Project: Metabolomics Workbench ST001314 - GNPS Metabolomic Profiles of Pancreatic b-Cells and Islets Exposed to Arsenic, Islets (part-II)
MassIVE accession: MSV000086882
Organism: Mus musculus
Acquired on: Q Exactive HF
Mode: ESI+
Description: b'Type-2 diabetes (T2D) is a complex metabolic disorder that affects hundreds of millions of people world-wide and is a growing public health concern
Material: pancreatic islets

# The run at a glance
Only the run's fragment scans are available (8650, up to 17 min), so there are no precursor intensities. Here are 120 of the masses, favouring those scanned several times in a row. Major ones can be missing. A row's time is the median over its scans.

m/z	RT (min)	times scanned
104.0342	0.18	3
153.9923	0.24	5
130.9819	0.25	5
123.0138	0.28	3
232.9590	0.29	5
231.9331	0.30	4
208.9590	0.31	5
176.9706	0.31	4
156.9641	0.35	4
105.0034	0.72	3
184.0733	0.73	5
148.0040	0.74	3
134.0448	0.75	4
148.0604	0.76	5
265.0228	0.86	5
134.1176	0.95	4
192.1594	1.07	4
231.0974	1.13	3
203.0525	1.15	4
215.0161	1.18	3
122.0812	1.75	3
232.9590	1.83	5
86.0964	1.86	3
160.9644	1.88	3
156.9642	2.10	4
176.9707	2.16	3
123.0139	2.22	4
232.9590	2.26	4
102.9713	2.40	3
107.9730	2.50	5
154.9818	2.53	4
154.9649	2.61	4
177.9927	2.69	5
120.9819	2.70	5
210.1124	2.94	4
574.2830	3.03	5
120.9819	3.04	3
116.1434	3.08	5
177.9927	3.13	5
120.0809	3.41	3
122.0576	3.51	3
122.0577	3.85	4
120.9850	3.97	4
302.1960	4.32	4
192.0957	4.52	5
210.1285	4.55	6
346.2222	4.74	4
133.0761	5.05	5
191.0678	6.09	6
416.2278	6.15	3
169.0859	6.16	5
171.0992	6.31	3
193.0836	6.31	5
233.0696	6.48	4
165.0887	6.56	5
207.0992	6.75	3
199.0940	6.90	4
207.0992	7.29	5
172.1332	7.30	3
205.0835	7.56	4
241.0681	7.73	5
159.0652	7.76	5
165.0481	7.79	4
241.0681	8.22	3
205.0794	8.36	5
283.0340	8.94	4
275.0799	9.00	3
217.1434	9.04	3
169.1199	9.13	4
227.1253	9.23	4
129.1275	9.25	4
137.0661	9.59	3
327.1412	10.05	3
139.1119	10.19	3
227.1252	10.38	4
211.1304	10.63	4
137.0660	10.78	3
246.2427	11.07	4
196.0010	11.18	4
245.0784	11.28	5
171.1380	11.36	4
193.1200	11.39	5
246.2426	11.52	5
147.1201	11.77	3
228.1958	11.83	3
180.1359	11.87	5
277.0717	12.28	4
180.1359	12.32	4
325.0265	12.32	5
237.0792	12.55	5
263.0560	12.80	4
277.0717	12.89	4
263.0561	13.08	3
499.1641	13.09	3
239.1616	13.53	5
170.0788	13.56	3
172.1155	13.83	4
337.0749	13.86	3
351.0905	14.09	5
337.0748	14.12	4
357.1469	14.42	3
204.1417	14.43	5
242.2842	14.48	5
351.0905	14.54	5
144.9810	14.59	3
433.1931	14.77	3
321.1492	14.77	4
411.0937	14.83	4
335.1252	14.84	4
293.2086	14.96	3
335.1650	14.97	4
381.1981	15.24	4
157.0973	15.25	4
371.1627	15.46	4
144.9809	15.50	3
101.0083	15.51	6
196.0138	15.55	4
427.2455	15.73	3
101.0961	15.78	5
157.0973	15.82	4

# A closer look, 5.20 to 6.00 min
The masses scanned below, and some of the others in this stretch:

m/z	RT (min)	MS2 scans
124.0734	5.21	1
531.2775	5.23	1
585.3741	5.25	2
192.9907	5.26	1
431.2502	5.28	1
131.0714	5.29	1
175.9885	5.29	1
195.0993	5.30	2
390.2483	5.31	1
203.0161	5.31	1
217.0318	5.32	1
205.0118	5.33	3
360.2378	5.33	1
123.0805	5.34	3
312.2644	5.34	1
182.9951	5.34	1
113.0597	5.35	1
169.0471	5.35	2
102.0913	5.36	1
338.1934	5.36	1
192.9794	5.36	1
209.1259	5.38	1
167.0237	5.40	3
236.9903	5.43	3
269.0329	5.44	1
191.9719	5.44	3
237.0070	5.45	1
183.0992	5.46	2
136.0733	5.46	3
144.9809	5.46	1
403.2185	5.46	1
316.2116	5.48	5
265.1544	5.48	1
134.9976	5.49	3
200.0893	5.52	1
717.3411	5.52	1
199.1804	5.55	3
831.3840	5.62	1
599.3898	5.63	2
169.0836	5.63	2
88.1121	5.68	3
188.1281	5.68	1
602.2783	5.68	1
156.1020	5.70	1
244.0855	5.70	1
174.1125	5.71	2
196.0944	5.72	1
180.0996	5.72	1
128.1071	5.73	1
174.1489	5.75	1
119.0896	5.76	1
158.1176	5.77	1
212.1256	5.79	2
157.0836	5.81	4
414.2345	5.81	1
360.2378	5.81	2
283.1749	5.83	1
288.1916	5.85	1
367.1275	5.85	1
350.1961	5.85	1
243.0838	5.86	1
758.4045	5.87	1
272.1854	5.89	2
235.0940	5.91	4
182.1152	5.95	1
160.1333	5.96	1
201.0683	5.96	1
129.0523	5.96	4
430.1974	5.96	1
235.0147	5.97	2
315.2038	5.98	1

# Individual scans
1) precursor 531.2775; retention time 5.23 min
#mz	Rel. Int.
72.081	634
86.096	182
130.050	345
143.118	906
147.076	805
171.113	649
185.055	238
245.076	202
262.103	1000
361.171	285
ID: Likely formula C22H38N6O9 ([M+H]+, ion C22H39N6O9+).
Assigned peaks: m/z 72.081 C4H10N+; m/z 86.096 C5H12N+; m/z 130.050 C5H8NO3+; m/z 143.118 C7H15N2O+; m/z 147.076 C5H11N2O3+; m/z 171.113 C8H15N2O2+; m/z 185.055 C7H9N2O4+; m/z 245.076 C9H13N2O6+; m/z 262.103 C9H16N3O6+; m/z 361.171 C14H25N4O7+ loss of C8H14N2O2

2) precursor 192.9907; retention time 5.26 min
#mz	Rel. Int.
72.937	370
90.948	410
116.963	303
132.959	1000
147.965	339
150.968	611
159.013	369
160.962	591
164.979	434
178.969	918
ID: Likely inorganic or metal-containing ion.

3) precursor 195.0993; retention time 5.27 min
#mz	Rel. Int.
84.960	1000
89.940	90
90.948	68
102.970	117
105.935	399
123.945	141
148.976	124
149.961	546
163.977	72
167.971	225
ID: Likely inorganic or metal-containing ion.

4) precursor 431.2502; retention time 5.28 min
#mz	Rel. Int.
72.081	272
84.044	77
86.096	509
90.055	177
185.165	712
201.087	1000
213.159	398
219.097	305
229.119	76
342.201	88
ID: [M+H]+ of C19H34N4O7; a weak lead is CCC(C)C(N)C(=O)NC(C(=O)NC(C)C(=O)NC(CCC(=O)O)C(=O)O)C(C)C or something close to it.
Assigned peaks: m/z 72.081 C4H10N+; m/z 84.044 C4H6NO+; m/z 86.096 C5H12N+; m/z 90.055 C3H8NO2+; m/z 185.165 C10H21N2O+; m/z 201.087 C8H13N2O4+; m/z 213.159 C11H21N2O2+; m/z 219.097 C8H15N2O5+; m/z 229.119 C10H17N2O4+; m/z 342.201 C16H28N3O5+ loss of C3H7NO2

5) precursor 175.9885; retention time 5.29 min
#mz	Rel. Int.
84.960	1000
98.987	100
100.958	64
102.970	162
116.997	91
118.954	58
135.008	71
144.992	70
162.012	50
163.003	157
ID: Likely inorganic or metal-containing ion.

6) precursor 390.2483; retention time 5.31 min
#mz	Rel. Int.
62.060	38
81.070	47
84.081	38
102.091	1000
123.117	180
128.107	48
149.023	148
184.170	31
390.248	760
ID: Ion formula probably C19H36NO7+.
Assigned peaks: m/z 81.070 C6H9+; m/z 102.091 C5H12NO+; m/z 123.117 C9H15+; m/z 128.107 C7H14NO+; m/z 149.023 C8H5O3+; m/z 390.248 C19H36NO7+ precursor

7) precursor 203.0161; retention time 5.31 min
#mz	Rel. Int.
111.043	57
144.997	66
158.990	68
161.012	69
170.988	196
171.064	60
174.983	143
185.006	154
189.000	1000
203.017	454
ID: Ion formula probably C5H8NaO7+. May be an in-source fragment.
Assigned peaks: m/z 158.990 C3H4NaO6+ loss of C2H4O; m/z 185.006 C5H6NaO6+ loss of H2O; m/z 189.000 C4H6NaO7+ loss of CH2; m/z 203.017 C5H8NaO7+ precursor

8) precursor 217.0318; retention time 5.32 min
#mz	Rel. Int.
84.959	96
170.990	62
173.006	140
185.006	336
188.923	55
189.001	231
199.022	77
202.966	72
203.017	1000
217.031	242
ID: Likely formula C6H10O7 ([M+Na]+, ion C6H10NaO7+).
Assigned peaks: m/z 170.990 C4H4NaO6+ loss of C2H6O; m/z 173.006 C4H6NaO6+ loss of C2H4O; m/z 185.006 C5H6NaO6+ loss of CH4O; m/z 189.001 C4H6NaO7+ loss of C2H4; m/z 199.022 C6H8NaO6+ loss of H2O; m/z 203.017 C5H8NaO7+ loss of CH2; m/z 217.031 C6H10NaO7+ precursor
Ranked candidates for C6H10O7 [M+Na]+: 2,3,4,5-tetrahydroxy-6-oxohexanoic acid, O=CC(O)C(O)C(O)C(O)C(=O)O: 0.11; something else: 0.89

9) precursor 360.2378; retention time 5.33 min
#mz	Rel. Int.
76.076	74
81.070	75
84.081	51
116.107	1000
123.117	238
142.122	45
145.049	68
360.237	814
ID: Ion formula C18H34NO6+; adduct and structure open.
Assigned peaks: m/z 76.076 C3H10NO+; m/z 81.070 C6H9+; m/z 84.081 C5H10N+; m/z 116.107 C6H14NO+; m/z 123.117 C9H15+; m/z 142.122 C8H16NO+; m/z 145.049 C6H9O4+; m/z 360.237 C18H34NO6+ precursor

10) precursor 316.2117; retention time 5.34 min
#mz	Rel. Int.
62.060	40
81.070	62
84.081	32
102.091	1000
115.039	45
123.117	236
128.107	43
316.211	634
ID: Likely formula C16H29NO5 ([M+H]+, ion C16H30NO5+). Likely class: Fatty Acyls.
Assigned peaks: m/z 81.070 C6H9+; m/z 102.091 C5H12NO+; m/z 115.039 C5H7O3+; m/z 123.117 C9H15+ loss of C7H15NO5; m/z 128.107 C7H14NO+ loss of C9H16O4; m/z 316.211 C16H30NO5+ precursor
Ranked candidates for C16H29NO5 [M+H]+: COC(=O)CCC(=O)OCCN1C(C)(C)CC(O)CC1(C)C: 0.11; CC1(C)CC(OC(=O)CCCC(=O)O)CC(C)(C)N1CCO (in silico): 0.03; COC(=O)CCC(=O)OC1CC(C)(C)N(CCO)C(C)(C)C1 (in silico): 0.03; something else: 0.83

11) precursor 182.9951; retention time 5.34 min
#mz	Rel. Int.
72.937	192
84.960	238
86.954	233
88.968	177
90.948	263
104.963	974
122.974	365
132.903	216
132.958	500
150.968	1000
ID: Likely inorganic or metal-containing ion.

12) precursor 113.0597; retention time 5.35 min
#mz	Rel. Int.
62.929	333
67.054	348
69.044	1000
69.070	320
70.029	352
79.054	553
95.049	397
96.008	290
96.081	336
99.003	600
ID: Likely formula C6H8O2 ([M+H]+, ion C6H9O2+).

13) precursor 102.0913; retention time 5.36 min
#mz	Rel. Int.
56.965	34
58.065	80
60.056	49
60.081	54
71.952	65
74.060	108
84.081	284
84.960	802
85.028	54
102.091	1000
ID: Ion formula probably C5H12NO+.

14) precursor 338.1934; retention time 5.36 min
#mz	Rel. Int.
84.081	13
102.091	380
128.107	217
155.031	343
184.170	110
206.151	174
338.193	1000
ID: Ion formula probably C16H29NNaO5+.
Assigned peaks: m/z 102.091 C5H12NO+; m/z 128.107 C7H14NO+; m/z 155.031 C5H8NaO4+ loss of C11H21NO; m/z 184.170 C11H22NO+ loss of C5H7NaO4; m/z 206.151 C11H21NNaO+ loss of C5H8O4; m/z 338.193 C16H29NNaO5+ precursor
Ranked candidates for C16H29NO5 [M+Na]+: COC(=O)CCC(=O)OC1CC(C)(C)N(CCO)C(C)(C)C1 (in silico): 0.12; something else: 0.88

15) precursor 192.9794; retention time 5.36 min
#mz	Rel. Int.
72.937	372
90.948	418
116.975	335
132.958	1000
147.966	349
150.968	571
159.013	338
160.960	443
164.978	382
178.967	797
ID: Likely inorganic or metal-containing ion.

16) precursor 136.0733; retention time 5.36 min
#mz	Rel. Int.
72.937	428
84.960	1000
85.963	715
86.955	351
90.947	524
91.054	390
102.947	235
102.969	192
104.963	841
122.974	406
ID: Likely inorganic or metal-containing ion.

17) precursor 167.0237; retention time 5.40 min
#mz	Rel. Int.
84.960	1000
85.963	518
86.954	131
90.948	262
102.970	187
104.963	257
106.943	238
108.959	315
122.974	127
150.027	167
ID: Likely inorganic or metal-containing ion.

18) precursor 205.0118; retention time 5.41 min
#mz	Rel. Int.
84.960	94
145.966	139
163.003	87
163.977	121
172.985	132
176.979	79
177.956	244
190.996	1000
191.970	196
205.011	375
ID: Likely inorganic or metal-containing ion.

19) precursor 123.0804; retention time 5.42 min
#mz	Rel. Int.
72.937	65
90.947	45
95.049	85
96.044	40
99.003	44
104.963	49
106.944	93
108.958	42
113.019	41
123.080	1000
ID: Likely formula C8H10O ([M+H]+, ion C8H11O+).

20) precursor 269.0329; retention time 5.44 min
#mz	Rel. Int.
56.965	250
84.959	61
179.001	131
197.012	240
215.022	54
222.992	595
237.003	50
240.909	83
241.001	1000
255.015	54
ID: Likely metal adduct ion.

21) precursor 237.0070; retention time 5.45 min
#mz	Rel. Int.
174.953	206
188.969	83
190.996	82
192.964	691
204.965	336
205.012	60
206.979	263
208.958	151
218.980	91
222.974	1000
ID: Likely inorganic or metal-containing ion.

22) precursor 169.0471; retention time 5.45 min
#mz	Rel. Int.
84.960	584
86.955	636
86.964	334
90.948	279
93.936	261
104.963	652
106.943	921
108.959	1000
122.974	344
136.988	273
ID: Likely inorganic or metal-containing ion.

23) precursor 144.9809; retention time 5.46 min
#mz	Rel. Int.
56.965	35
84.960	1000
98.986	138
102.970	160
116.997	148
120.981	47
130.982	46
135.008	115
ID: Likely inorganic or metal-containing ion.

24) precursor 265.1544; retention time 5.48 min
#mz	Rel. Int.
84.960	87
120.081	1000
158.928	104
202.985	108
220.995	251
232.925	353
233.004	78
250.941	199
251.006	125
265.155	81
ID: Ion formula probably C14H21N2O3+. Much of the strong signal is not assigned to this ion.

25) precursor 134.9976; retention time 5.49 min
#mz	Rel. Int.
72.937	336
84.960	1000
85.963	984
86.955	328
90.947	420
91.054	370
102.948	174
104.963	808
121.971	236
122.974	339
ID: Likely inorganic or metal-containing ion.

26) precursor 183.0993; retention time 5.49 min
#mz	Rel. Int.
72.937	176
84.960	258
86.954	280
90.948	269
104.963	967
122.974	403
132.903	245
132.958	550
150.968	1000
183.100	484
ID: Likely inorganic or metal-containing ion.

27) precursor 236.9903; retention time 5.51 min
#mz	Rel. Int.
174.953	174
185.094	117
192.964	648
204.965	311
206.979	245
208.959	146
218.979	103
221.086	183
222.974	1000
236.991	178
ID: Likely inorganic or metal-containing ion.

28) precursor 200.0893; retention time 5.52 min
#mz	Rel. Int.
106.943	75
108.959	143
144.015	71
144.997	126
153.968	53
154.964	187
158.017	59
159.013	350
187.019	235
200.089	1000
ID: No formula scored well. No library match.

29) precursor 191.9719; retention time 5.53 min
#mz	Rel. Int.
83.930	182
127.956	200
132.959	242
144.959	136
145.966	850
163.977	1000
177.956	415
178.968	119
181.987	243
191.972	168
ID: Likely inorganic or metal-containing ion.

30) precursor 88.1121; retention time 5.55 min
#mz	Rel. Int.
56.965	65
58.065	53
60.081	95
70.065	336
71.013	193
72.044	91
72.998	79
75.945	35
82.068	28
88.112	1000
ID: Likely formula C5H13N ([M+H]+, ion C5H14N+).

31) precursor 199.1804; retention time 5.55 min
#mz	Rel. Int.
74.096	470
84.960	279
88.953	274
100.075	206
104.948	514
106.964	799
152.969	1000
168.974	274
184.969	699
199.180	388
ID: Likely inorganic or metal-containing ion.

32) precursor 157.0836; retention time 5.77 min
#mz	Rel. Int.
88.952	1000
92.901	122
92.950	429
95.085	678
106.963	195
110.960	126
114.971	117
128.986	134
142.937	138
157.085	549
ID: Ion formula probably C8H13O3+. Much of the strong signal is not assigned to this ion.

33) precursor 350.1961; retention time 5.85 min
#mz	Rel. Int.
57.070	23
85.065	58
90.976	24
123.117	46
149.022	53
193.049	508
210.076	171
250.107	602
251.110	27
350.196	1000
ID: Likely formula C19H27NO5 ([M+H]+, ion C19H28NO5+).
Assigned peaks: m/z 85.065 C5H9O+; m/z 123.117 C9H15+; m/z 193.049 C10H9O4+ loss of C9H19NO; m/z 210.076 C10H12NO4+ loss of C9H16O; m/z 250.107 C13H16NO4+ loss of C6H12O; m/z 350.196 C19H28NO5+ precursor

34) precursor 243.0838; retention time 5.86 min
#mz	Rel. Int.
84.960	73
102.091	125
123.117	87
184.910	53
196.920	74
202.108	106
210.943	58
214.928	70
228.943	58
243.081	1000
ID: No formula scored well. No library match.

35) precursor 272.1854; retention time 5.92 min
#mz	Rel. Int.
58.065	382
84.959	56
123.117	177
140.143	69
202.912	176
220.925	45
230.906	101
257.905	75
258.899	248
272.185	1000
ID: Likely formula C14H25NO4 ([M+H]+, ion C14H26NO4+).

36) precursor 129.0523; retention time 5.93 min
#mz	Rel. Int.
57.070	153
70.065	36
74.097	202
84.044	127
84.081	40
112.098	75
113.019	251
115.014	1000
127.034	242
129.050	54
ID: Probably not a sample metabolite as such: magnesium adduct ion, MgC6H10Na+.

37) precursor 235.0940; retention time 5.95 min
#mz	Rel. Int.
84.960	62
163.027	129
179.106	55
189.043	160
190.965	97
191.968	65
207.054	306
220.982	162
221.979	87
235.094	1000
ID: Ion formula probably C11H16NaO4+. The call may need more than this one scan.

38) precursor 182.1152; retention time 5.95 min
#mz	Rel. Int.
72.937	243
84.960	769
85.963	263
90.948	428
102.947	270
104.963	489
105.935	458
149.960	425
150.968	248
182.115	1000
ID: Ion formula C8H17NNaO2+; adduct and structure open. Another ion of the same compound would help confirm this. Much of the strong signal is not assigned to this ion.

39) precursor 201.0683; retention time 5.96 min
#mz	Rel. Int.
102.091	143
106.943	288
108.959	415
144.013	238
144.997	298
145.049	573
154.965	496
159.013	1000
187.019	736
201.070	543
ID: No formula scored well. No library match.

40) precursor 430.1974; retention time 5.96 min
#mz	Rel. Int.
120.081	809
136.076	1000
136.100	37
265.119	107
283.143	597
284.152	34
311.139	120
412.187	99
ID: [M+H]+ of C22H27N3O6; a weak lead is Phe-Tyr-Thr, CC(O)C(NC(=O)C(Cc1ccc(O)cc1)NC(=O)C(N)Cc1ccccc1)C(=O)O or something close to it.
Assigned peaks: m/z 120.081 C8H10N+; m/z 136.076 C8H10NO+; m/z 265.119 C13H17N2O4+ loss of C9H11NO2; m/z 283.143 C17H19N2O2+ loss of C5H9NO4; m/z 311.139 C18H19N2O3+ loss of C4H9NO3; m/z 412.187 C22H26N3O5+ loss of H2O
Ranked candidates for C22H27N3O6 [M+H]+: Phe-Tyr-Thr, CC(O)C(NC(=O)C(Cc1ccc(O)cc1)NC(=O)C(N)Cc1ccccc1)C(=O)O: 0.14; Tyr-Phe-Thr, CC(O)C(NC(=O)C(Cc1ccccc1)NC(=O)C(N)Cc1ccc(O)cc1)C(=O)O: 0.04; something else: 0.82

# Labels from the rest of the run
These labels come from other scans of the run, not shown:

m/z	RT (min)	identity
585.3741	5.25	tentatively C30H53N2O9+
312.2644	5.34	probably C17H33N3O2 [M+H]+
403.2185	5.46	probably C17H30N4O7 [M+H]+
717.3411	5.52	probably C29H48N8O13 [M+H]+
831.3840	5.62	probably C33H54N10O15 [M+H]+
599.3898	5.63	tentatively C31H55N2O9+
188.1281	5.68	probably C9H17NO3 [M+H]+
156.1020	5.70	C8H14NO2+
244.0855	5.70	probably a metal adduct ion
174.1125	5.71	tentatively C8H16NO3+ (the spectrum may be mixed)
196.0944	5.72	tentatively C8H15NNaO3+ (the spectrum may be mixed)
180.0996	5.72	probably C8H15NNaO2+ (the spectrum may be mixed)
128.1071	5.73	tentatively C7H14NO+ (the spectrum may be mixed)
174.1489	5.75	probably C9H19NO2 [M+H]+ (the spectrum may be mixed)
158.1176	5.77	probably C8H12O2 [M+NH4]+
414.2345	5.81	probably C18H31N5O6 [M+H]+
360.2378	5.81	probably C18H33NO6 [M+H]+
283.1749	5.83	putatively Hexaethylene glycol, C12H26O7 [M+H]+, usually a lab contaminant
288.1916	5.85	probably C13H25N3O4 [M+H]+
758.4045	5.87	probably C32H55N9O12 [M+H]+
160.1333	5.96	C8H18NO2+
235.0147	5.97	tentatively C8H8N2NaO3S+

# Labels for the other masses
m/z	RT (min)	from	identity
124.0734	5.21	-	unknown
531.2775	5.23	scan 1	probably C22H38N6O9 [M+H]+
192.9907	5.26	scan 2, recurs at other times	probably an inorganic or metal-containing ion (perhaps background, or a peak's tail)
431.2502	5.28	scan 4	tentatively CCC(C)C(N)C(=O)NC(C(=O)NC(C)C(=O)NC(CCC(=O)O)C(=O)O)C(C)C or an isomer, C19H34N4O7 [M+H]+
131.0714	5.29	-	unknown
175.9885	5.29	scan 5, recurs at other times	probably an inorganic or metal-containing ion (perhaps background, or a peak's tail)
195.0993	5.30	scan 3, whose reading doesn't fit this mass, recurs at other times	unknown (perhaps background, or a peak's tail)
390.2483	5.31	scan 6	tentatively C19H36NO7+
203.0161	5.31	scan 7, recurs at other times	tentatively C5H8NaO7+ (perhaps background, or a peak's tail)
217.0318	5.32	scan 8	probably C6H10O7 [M+Na]+
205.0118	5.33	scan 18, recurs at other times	probably an inorganic or metal-containing ion (perhaps background, or a peak's tail)
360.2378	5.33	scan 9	C18H34NO6+
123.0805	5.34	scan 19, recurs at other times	probably C8H10O [M+H]+ (perhaps background, or a peak's tail)
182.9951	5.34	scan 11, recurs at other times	probably an inorganic or metal-containing ion (perhaps background, or a peak's tail)
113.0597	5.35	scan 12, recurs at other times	probably C6H8O2 [M+H]+ (perhaps background, or a peak's tail)
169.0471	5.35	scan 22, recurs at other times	probably an inorganic or metal-containing ion (perhaps background, or a peak's tail)
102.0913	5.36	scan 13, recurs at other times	tentatively C5H12NO+ (perhaps background, or a peak's tail)
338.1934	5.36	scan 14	tentatively C16H29NNaO5+
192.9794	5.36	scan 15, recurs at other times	probably an inorganic or metal-containing ion (perhaps background, or a peak's tail)
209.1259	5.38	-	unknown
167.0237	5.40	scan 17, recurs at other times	probably an inorganic or metal-containing ion (perhaps background, or a peak's tail)
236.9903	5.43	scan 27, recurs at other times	probably an inorganic or metal-containing ion (perhaps background, or a peak's tail)
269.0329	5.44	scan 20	probably a metal adduct ion
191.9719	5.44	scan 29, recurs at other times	probably an inorganic or metal-containing ion (perhaps background, or a peak's tail)
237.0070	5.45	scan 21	probably an inorganic or metal-containing ion
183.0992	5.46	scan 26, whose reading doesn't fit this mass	unknown
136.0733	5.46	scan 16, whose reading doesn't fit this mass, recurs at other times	unknown (perhaps background, or a peak's tail)
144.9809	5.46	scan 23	probably an inorganic or metal-containing ion
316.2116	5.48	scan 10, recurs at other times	probably C16H29NO5 [M+H]+ (perhaps background, or a peak's tail)
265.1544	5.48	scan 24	tentatively C14H21N2O3+ (the spectrum may be mixed)
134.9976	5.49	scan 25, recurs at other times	probably an inorganic or metal-containing ion (perhaps background, or a peak's tail)
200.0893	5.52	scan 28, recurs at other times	unknown (perhaps background, or a peak's tail)
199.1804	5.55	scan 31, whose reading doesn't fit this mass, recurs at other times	unknown (perhaps background, or a peak's tail)
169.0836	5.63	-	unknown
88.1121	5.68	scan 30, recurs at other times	probably C5H13N [M+H]+ (perhaps background, or a peak's tail)
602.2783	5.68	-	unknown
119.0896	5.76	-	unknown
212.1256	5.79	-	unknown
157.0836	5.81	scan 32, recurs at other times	tentatively C8H13O3+ (the spectrum may be mixed) (perhaps background, or a peak's tail)
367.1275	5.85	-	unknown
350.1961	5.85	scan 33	probably C19H27NO5 [M+H]+
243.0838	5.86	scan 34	unknown
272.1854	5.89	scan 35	probably C14H25NO4 [M+H]+
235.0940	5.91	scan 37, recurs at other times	tentatively C11H16NaO4+ (perhaps background, or a peak's tail)
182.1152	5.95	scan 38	probably C8H17NNaO2+ (the spectrum may be mixed)
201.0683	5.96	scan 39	unknown
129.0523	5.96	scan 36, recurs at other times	probably a magnesium adduct ion (perhaps background, or a peak's tail)
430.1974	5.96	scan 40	tentatively Phe-Tyr-Thr or an isomer, C22H27N3O6 [M+H]+
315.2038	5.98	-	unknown